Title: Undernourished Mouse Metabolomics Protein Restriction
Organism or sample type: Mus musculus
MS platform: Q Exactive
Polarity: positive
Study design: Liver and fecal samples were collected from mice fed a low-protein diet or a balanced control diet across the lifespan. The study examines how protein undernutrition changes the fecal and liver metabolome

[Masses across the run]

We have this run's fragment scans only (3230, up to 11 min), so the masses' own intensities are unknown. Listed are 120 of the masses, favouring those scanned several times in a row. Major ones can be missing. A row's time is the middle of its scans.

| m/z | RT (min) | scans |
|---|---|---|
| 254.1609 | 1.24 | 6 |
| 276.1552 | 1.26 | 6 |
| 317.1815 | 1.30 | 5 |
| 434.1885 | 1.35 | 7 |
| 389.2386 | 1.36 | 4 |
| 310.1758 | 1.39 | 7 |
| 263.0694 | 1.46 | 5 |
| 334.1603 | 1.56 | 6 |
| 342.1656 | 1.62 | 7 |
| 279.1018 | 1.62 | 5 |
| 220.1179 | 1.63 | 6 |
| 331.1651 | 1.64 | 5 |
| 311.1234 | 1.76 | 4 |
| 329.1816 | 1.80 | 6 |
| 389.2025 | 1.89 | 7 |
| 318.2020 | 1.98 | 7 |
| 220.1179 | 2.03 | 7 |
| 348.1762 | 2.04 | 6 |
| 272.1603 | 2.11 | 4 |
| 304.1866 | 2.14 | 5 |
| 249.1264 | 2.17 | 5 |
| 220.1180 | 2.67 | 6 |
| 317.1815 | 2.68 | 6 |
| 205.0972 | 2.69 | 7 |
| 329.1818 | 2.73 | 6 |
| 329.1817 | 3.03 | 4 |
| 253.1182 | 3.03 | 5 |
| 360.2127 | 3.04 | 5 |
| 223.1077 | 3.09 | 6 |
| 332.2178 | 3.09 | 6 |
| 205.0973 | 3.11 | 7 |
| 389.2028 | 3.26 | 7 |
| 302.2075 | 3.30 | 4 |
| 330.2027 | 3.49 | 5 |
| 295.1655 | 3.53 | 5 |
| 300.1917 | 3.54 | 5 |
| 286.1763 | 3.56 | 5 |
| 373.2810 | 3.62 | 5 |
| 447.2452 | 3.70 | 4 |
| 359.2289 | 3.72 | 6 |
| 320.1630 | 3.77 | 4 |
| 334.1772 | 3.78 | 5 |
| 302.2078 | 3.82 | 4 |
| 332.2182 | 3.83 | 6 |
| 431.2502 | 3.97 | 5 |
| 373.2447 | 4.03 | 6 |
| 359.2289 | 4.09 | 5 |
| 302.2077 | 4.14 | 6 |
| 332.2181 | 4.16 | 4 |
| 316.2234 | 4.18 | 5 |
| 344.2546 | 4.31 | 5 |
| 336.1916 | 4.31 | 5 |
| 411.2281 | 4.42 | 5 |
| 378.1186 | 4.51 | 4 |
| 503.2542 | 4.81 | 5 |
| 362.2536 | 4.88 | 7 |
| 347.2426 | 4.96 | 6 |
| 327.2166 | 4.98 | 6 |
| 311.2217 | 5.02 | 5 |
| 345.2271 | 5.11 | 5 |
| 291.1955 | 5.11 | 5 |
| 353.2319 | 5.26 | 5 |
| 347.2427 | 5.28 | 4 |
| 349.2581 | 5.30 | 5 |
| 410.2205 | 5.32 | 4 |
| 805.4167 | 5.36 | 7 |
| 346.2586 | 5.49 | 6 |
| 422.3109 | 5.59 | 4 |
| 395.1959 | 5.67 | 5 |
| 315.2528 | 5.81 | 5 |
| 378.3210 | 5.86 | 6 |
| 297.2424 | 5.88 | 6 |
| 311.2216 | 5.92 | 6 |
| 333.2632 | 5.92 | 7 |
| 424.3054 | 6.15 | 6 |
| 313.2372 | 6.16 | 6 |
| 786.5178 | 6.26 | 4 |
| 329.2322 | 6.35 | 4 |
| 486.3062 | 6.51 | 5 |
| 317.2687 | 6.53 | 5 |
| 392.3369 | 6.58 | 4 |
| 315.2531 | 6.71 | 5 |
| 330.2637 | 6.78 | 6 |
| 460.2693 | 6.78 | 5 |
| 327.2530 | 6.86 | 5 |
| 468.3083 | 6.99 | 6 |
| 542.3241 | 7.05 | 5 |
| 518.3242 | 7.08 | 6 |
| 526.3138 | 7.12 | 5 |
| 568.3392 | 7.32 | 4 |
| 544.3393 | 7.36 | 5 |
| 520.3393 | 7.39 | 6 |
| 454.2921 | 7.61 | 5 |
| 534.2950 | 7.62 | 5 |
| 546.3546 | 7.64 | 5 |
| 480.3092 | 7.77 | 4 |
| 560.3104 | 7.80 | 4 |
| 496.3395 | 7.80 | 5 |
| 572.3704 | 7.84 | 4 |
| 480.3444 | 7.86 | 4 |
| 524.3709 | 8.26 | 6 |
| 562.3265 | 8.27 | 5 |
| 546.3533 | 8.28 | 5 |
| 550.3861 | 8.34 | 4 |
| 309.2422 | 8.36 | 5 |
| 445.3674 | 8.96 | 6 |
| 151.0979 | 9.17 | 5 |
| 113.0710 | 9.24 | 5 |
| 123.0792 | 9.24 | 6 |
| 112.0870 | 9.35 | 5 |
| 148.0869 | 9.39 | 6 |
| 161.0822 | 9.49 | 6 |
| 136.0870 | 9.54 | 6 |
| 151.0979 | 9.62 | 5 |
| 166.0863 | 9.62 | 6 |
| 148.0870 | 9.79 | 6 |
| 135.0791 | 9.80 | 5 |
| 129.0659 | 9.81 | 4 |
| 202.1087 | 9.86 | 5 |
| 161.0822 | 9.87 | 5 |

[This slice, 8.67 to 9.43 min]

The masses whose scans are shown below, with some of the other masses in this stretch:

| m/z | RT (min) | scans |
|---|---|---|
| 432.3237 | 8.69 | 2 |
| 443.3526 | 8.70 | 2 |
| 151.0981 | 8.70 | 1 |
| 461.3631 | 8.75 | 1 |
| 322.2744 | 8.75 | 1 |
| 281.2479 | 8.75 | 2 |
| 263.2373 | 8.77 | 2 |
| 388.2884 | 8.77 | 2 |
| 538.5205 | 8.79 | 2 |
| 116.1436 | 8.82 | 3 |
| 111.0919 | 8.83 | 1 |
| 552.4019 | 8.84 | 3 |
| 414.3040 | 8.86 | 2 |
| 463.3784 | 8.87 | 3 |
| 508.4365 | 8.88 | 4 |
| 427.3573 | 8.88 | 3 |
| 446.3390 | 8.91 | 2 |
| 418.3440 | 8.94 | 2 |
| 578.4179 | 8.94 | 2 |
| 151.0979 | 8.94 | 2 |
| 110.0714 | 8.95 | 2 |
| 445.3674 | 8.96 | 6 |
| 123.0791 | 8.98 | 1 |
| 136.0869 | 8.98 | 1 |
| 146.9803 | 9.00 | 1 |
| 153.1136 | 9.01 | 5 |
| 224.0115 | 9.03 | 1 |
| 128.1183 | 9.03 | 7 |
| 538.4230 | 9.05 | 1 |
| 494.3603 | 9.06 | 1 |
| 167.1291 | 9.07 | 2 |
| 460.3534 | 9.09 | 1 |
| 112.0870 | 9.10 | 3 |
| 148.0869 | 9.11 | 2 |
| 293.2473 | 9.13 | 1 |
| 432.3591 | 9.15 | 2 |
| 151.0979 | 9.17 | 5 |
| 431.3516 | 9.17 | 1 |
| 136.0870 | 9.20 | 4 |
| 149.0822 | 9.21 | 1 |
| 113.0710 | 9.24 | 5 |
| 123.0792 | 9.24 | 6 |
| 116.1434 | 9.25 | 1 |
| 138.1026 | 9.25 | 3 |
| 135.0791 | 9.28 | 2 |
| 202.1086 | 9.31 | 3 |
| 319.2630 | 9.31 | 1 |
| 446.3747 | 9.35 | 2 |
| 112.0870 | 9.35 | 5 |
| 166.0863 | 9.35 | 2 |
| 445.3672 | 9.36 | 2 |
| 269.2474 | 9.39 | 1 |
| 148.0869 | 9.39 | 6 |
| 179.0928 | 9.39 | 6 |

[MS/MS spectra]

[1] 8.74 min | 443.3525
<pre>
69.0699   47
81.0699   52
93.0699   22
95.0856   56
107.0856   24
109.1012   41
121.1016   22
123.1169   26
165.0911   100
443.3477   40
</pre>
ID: Level 3: related to the [M+H]+ ion of ergocalciferol, C=C1CCC(O)CC1=CC=C1CCCC2(C)C1CCC2C(C)C=CC(C)C(C)C, with +CH2O2 (+46.0055 Da). That gives C29H46O3 ([M+H]+). Treat the relationship as a lead only.
Fragment ions:
  443.3477 = precursor
  165.0911 = C10H13O2+
  123.1169 = C9H15+
  121.1016 = C9H13+
  109.1012 = C8H13+
  107.0856 = C8H11+
  95.0856 = C7H11+
  93.0699 = C7H9+
  81.0699 = C6H9+
  69.0699 = C5H9+

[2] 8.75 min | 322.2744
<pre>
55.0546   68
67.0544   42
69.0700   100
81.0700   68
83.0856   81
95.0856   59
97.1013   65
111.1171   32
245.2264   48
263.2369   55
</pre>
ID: Composition C20H36NO2+; not identified further. Confidence 0.97.
Fragment ions:
  263.2369 = C18H31O+
  245.2264 = C18H29+
  111.1171 = C8H15+
  97.1013 = C7H13+
  95.0856 = C7H11+
  83.0856 = C6H11+
  81.0700 = C6H9+
  69.0700 = C5H9+
  67.0544 = C5H7+
  55.0546 = C4H7+

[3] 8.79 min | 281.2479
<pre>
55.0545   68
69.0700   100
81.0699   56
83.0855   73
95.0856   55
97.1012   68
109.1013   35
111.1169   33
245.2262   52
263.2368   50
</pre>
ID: Composition C18H33O2+; not identified further. Confidence 1.00. Class: Fatty Acyls.
Fragment ions:
  263.2368 = C18H31O+
  245.2262 = C18H29+
  111.1169 = C8H15+
  109.1013 = C8H13+
  97.1012 = C7H13+
  95.0856 = C7H11+
  83.0855 = C6H11+
  81.0699 = C6H9+
  69.0700 = C5H9+
  55.0545 = C4H7+

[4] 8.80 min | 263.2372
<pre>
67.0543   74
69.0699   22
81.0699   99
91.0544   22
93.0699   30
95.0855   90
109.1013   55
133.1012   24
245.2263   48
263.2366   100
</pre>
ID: Composition C18H31O+; not identified further. Confidence 1.00. Class: Fatty Acyls.
Fragment ions:
  263.2366 = precursor
  245.2263 = C18H29+
  133.1012 = C10H13+
  109.1013 = C8H13+
  95.0855 = C7H11+
  93.0699 = C7H9+
  91.0544 = C7H7+
  81.0699 = C6H9+
  69.0699 = C5H9+
  67.0543 = C5H7+

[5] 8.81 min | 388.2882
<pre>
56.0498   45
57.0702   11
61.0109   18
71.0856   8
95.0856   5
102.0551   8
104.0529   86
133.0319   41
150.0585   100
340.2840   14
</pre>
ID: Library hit: Met-C16:0; C21H41NO3S; [M+H]+; CSCCC(NC(=O)CCCCCCCCCCCCCCC)C(=O)O. Chain isomers are possible.
Fragment ions:
  340.2840 = C20H38NO3+
  150.0585 = C5H12NO2S+
  133.0319 = C5H9O2S+
  104.0529 = C4H10NS+
  102.0551 = C4H8NO2+
  95.0856 = C7H11+
  71.0856 = C5H11+
  61.0109 = C2H5S+
  57.0702 = C4H9+
  56.0498 = C3H6N+

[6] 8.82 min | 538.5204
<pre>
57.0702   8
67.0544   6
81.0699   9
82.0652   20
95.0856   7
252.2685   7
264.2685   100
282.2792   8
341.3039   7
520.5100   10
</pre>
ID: Cer 18:1;O2/16:0, C34H67NO3, [M+H]+; ceramide by its class-specific fragments. Double-bond positions are not determined.
Fragment ions:
  520.5100 = C34H66NO2+
  341.3039 = C21H41O3+
  282.2792 = C18H36NO+
  264.2685 = C18H34N+
  252.2685 = C17H34N+
  95.0856 = C7H11+
  82.0652 = C5H8N+
  81.0699 = C6H9+
  67.0544 = C5H7+
  57.0702 = C4H9+

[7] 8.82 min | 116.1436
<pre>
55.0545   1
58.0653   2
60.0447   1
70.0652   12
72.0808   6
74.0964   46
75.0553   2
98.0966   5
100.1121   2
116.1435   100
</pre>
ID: C7H18N+; most likely C7H17N as [M+H]+. No structure assigned. Confidence 0.97. Class: Organonitrogen compounds.
Chance of each structure for C7H17N [M+H]+:
  N,N-diethylpropan-2-amine, CCN(CC)C(C)C: 10%
  CCCN(CC)CC: 6%
  none of these: 84%
Fragment ions:
  116.1435 = precursor
  74.0964 = C4H12N+
  72.0808 = C4H10N+

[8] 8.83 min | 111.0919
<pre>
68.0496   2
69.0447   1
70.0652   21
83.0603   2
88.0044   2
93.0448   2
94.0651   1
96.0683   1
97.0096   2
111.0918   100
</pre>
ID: Composition C6H11N2+; not identified further. Confidence 1.00.
Fragment ions:
  111.0918 = precursor
  94.0651 = C6H8N+
  83.0603 = C4H7N2+
  70.0652 = C4H8N+
  69.0447 = C3H5N2+
  68.0496 = C4H6N+

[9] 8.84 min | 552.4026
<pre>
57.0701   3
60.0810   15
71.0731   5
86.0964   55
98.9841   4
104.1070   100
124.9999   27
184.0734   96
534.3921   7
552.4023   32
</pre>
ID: [M+H]+ of LPC 20:0, C28H58NO7P (rule-based lipid annotation).
Fragment ions:
  552.4023 = precursor
  534.3921 = C28H57NO6P+
  184.0734 = C5H15NO4P+
  124.9999 = C2H6O4P+
  104.1070 = C5H14NO+
  86.0964 = C5H12N+
  60.0810 = C3H10N+

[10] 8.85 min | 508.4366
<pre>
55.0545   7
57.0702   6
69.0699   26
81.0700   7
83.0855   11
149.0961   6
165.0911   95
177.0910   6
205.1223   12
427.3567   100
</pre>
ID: Composition C31H58NO4+; not identified further. Confidence 1.00. Class: Prenol lipids.
Fragment ions:
  427.3567 = C29H47O2+
  205.1223 = C13H17O2+
  177.0910 = C11H13O2+
  165.0911 = C10H13O2+
  149.0961 = C10H13O+
  83.0855 = C6H11+
  81.0700 = C6H9+
  69.0699 = C5H9+
  57.0702 = C4H9+
  55.0545 = C4H7+

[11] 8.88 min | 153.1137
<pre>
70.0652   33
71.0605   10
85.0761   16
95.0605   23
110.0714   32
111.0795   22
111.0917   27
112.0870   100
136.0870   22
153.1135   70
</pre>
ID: Composition C7H13N4+; not identified further. Confidence 1.00.
Fragment ions:
  153.1135 = precursor
  136.0870 = C7H10N3+
  112.0870 = C5H10N3+
  111.0917 = C6H11N2+
  110.0714 = C5H8N3+
  95.0605 = C5H7N2+
  85.0761 = C4H9N2+
  71.0605 = C3H7N2+
  70.0652 = C4H8N+

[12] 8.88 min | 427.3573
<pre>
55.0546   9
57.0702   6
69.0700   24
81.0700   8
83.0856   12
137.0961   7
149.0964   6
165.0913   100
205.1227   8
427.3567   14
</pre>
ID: Composition C29H47O2+; not identified further. Confidence 0.99. Class: Prenol lipids.
Fragment ions:
  427.3567 = precursor
  205.1227 = C13H17O2+
  165.0913 = C10H13O2+
  149.0964 = C10H13O+
  137.0961 = C9H13O+
  83.0856 = C6H11+
  81.0700 = C6H9+
  69.0700 = C5H9+
  57.0702 = C4H9+
  55.0546 = C4H7+

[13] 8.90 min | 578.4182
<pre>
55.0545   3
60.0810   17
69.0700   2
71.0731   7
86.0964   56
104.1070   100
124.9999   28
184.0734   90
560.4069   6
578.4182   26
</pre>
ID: LPC 22:1, C30H60NO7P, [M+H]+; lysophosphatidylcholine by its class-specific fragments. Double-bond position and branching are not determined.
Fragment ions:
  578.4182 = precursor
  560.4069 = C30H59NO6P+
  184.0734 = C5H15NO4P+
  124.9999 = C2H6O4P+
  104.1070 = C5H14NO+
  86.0964 = C5H12N+
  60.0810 = C3H10N+

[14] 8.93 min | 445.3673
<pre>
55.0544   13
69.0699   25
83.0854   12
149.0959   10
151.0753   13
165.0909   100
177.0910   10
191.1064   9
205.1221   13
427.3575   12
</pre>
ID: Composition C29H49O3+; not identified further. Confidence 1.00. Class: Prenol lipids.
Fragment ions:
  427.3575 = C29H47O2+
  205.1221 = C13H17O2+
  191.1064 = C12H15O2+
  177.0910 = C11H13O2+
  165.0909 = C10H13O2+
  151.0753 = C9H11O2+
  149.0959 = C10H13O+
  83.0854 = C6H11+
  69.0699 = C5H9+
  55.0544 = C4H7+

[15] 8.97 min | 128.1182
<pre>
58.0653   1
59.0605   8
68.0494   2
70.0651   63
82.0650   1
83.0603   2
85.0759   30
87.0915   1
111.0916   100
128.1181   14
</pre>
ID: C6H14N3+; most likely C6H13N3 as [M+H]+. No structure assigned. Confidence 0.91.
Chance of each structure for C6H13N3 [M+H]+:
  2-(2-methyl-4,5-dihydroimidazol-1-yl)ethanamine, CC1=NCCN1CCN: 23%
  (2-methyl-1,4,5,6-tetrahydropyrimidin-6-yl)methanamine, CC1=NCCC(CN)N1: 6%
  2,6-dimethyl-1,4,5,6-tetrahydropyrimidin-4-amine, CC1=NC(N)CC(C)N1: 4%
  none of these: 67%
Fragment ions:
  128.1181 = precursor
  111.0916 = C6H11N2+
  85.0759 = C4H9N2+
  70.0651 = C4H8N+
  59.0605 = C2H7N2+

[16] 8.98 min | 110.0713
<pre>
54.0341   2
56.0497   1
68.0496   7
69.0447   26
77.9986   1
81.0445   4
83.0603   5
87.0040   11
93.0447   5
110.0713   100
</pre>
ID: Composition C5H8N3+; not identified further. Confidence 1.00.
Fragment ions:
  110.0713 = precursor
  93.0447 = C5H5N2+
  83.0603 = C4H7N2+
  81.0445 = C4H5N2+
  69.0447 = C3H5N2+
  68.0496 = C4H6N+
  56.0497 = C3H6N+
  54.0341 = C3H4N+

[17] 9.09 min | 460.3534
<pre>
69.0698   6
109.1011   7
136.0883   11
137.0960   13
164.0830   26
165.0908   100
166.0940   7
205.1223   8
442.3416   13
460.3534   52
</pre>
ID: Ion C27H46N3O3+; neutral C27H45N3O3, RDBE 7; structure open.
Fragment ions:
  460.3534 = precursor
  442.3416 = C27H44N3O2+
  205.1223 = C13H17O2+
  165.0908 = C10H13O2+
  164.0830 = C10H12O2+•
  137.0960 = C9H13O+
  136.0883 = C9H12O+•
  109.1011 = C8H13+
  69.0698 = C5H9+

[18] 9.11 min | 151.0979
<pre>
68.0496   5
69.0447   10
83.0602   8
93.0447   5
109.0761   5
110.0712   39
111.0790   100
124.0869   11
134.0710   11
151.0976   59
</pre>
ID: Composition C7H11N4+; not identified further. Confidence 0.99.
Fragment ions:
  151.0976 = precursor
  134.0710 = C7H8N3+
  124.0869 = C6H10N3+
  110.0712 = C5H8N3+
  109.0761 = C6H9N2+
  93.0447 = C5H5N2+
  83.0602 = C4H7N2+
  69.0447 = C3H5N2+
  68.0496 = C4H6N+

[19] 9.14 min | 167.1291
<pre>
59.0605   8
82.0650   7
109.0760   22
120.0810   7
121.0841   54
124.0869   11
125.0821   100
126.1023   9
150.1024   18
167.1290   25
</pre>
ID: Composition C8H15N4+; not identified further. Confidence 0.98.
Fragment ions:
  167.1290 = precursor
  150.1024 = C8H12N3+
  126.1023 = C6H12N3+
  125.0821 = C5H9N4+
  124.0869 = C6H10N3+
  109.0760 = C6H9N2+
  82.0650 = C5H8N+
  59.0605 = C2H7N2+

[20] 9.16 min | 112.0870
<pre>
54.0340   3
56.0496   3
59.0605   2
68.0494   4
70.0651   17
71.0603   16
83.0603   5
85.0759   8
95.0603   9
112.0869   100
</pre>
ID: Composition C5H10N3+; not identified further. Confidence 1.00.
Fragment ions:
  112.0869 = precursor
  95.0603 = C5H7N2+
  85.0759 = C4H9N2+
  83.0603 = C4H7N2+
  71.0603 = C3H7N2+
  70.0651 = C4H8N+
  68.0494 = C4H6N+
  59.0605 = C2H7N2+
  56.0496 = C3H6N+
  54.0340 = C3H4N+

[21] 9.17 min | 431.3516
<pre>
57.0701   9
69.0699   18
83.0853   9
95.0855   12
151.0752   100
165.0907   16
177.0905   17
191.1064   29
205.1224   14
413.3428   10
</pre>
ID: Composition C28H47O3+; not identified further. Confidence 1.00. Class: Prenol lipids.
Fragment ions:
  413.3428 = C28H45O2+
  205.1224 = C13H17O2+
  191.1064 = C12H15O2+
  177.0905 = C11H13O2+
  165.0907 = C10H13O2+
  151.0752 = C9H11O2+
  95.0855 = C7H11+
  83.0853 = C6H11+
  69.0699 = C5H9+
  57.0701 = C4H9+

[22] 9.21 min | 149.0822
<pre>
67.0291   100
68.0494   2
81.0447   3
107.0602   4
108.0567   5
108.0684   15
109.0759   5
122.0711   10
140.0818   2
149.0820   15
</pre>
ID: Composition C7H9N4+; not identified further. Confidence 1.00.
Fragment ions:
  149.0820 = precursor
  122.0711 = C6H8N3+
  109.0759 = C6H9N2+
  108.0684 = C6H8N2+•
  107.0602 = C6H7N2+
  67.0291 = C3H3N2+

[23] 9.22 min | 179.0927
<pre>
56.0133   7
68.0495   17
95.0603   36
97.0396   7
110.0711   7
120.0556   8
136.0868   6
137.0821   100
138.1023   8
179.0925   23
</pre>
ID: Composition C8H11N4O+; not identified further. Confidence 1.00. Class: Azoles.
Fragment ions:
  179.0925 = precursor
  137.0821 = C6H9N4+
  136.0868 = C7H10N3+
  120.0556 = C6H6N3+
  110.0711 = C5H8N3+
  97.0396 = C4H5N2O+
  95.0603 = C5H7N2+
  68.0495 = C4H6N+
  56.0133 = C2H2NO+

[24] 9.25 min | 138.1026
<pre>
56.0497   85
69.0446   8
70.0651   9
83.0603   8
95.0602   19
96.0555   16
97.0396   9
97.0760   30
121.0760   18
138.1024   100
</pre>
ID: Composition C7H12N3+; not identified further. Confidence 1.00.
Fragment ions:
  138.1024 = precursor
  121.0760 = C7H9N2+
  97.0760 = C5H9N2+
  96.0555 = C4H6N3+
  95.0602 = C5H7N2+
  83.0603 = C4H7N2+
  70.0651 = C4H8N+
  69.0446 = C3H5N2+
  56.0497 = C3H6N+

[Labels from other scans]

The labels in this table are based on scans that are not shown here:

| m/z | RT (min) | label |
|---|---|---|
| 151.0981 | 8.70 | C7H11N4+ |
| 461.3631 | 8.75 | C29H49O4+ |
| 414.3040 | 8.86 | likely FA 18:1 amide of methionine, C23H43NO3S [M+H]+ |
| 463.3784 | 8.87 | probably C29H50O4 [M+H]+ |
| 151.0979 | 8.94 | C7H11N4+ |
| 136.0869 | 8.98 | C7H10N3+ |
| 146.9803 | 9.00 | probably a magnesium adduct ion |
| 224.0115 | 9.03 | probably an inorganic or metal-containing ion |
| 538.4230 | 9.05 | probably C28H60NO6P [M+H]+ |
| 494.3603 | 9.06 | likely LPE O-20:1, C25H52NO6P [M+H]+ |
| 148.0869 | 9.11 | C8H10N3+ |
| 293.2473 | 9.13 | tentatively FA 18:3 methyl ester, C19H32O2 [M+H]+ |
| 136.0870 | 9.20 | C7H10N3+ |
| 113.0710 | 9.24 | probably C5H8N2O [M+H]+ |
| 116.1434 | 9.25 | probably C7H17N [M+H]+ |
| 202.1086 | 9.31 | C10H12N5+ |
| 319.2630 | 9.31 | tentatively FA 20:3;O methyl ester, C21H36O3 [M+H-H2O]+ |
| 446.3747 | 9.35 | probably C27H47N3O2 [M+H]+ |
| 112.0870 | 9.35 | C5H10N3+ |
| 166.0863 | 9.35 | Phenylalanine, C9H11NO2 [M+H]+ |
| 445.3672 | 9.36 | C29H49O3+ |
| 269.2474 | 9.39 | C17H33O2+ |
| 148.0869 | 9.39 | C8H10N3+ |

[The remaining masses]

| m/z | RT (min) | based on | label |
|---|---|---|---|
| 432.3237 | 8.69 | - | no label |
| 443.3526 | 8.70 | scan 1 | probably C29H46O3 [M+H]+ |
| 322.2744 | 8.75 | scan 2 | C20H36NO2+ |
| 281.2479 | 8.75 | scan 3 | C18H33O2+ |
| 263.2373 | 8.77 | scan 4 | C18H31O+ |
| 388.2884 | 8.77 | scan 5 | putatively Met-C16:0 or an isomer, C21H41NO3S [M+H]+ |
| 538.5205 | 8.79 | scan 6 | Cer 18:1;O2/16:0, C34H67NO3 [M+H]+ |
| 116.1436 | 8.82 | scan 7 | probably C7H17N [M+H]+ |
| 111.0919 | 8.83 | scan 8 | C6H11N2+ |
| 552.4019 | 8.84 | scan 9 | LPC 20:0, C28H58NO7P [M+H]+ |
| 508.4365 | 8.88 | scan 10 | C31H58NO4+ |
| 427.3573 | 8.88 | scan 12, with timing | probably [M+H-2H2O]+ of the molecule that gives 463.3784 (C29H50O4) |
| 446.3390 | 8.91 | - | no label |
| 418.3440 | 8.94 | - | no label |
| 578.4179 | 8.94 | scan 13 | LPC 22:1, C30H60NO7P [M+H]+ |
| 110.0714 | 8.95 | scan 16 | C5H8N3+ |
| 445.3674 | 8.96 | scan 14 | C29H49O3+ |
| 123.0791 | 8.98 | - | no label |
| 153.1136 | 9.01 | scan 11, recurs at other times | C7H13N4+ (perhaps background, or a peak's tail) |
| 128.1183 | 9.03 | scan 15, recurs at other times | probably C6H13N3 [M+H]+ (perhaps background, or a peak's tail) |
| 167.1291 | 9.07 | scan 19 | C8H15N4+ |
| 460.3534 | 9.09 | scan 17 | C27H46N3O3+ |
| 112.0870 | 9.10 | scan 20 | C5H10N3+ |
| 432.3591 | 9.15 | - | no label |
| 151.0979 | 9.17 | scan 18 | C7H11N4+ |
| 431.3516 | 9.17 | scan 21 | C28H47O3+ |
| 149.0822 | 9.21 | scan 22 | C7H9N4+ |
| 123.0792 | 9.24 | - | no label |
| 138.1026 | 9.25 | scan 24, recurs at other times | C7H12N3+ (perhaps background, or a peak's tail) |
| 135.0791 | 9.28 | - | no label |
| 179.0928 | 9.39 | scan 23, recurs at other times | C8H11N4O+ (perhaps background, or a peak's tail) |

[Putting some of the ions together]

- At 8.87 min, 2 masses probably come from one molecule, C29H50O4: 463.3784 [M+H]+ and 427.3573 [M+H-2H2O]+.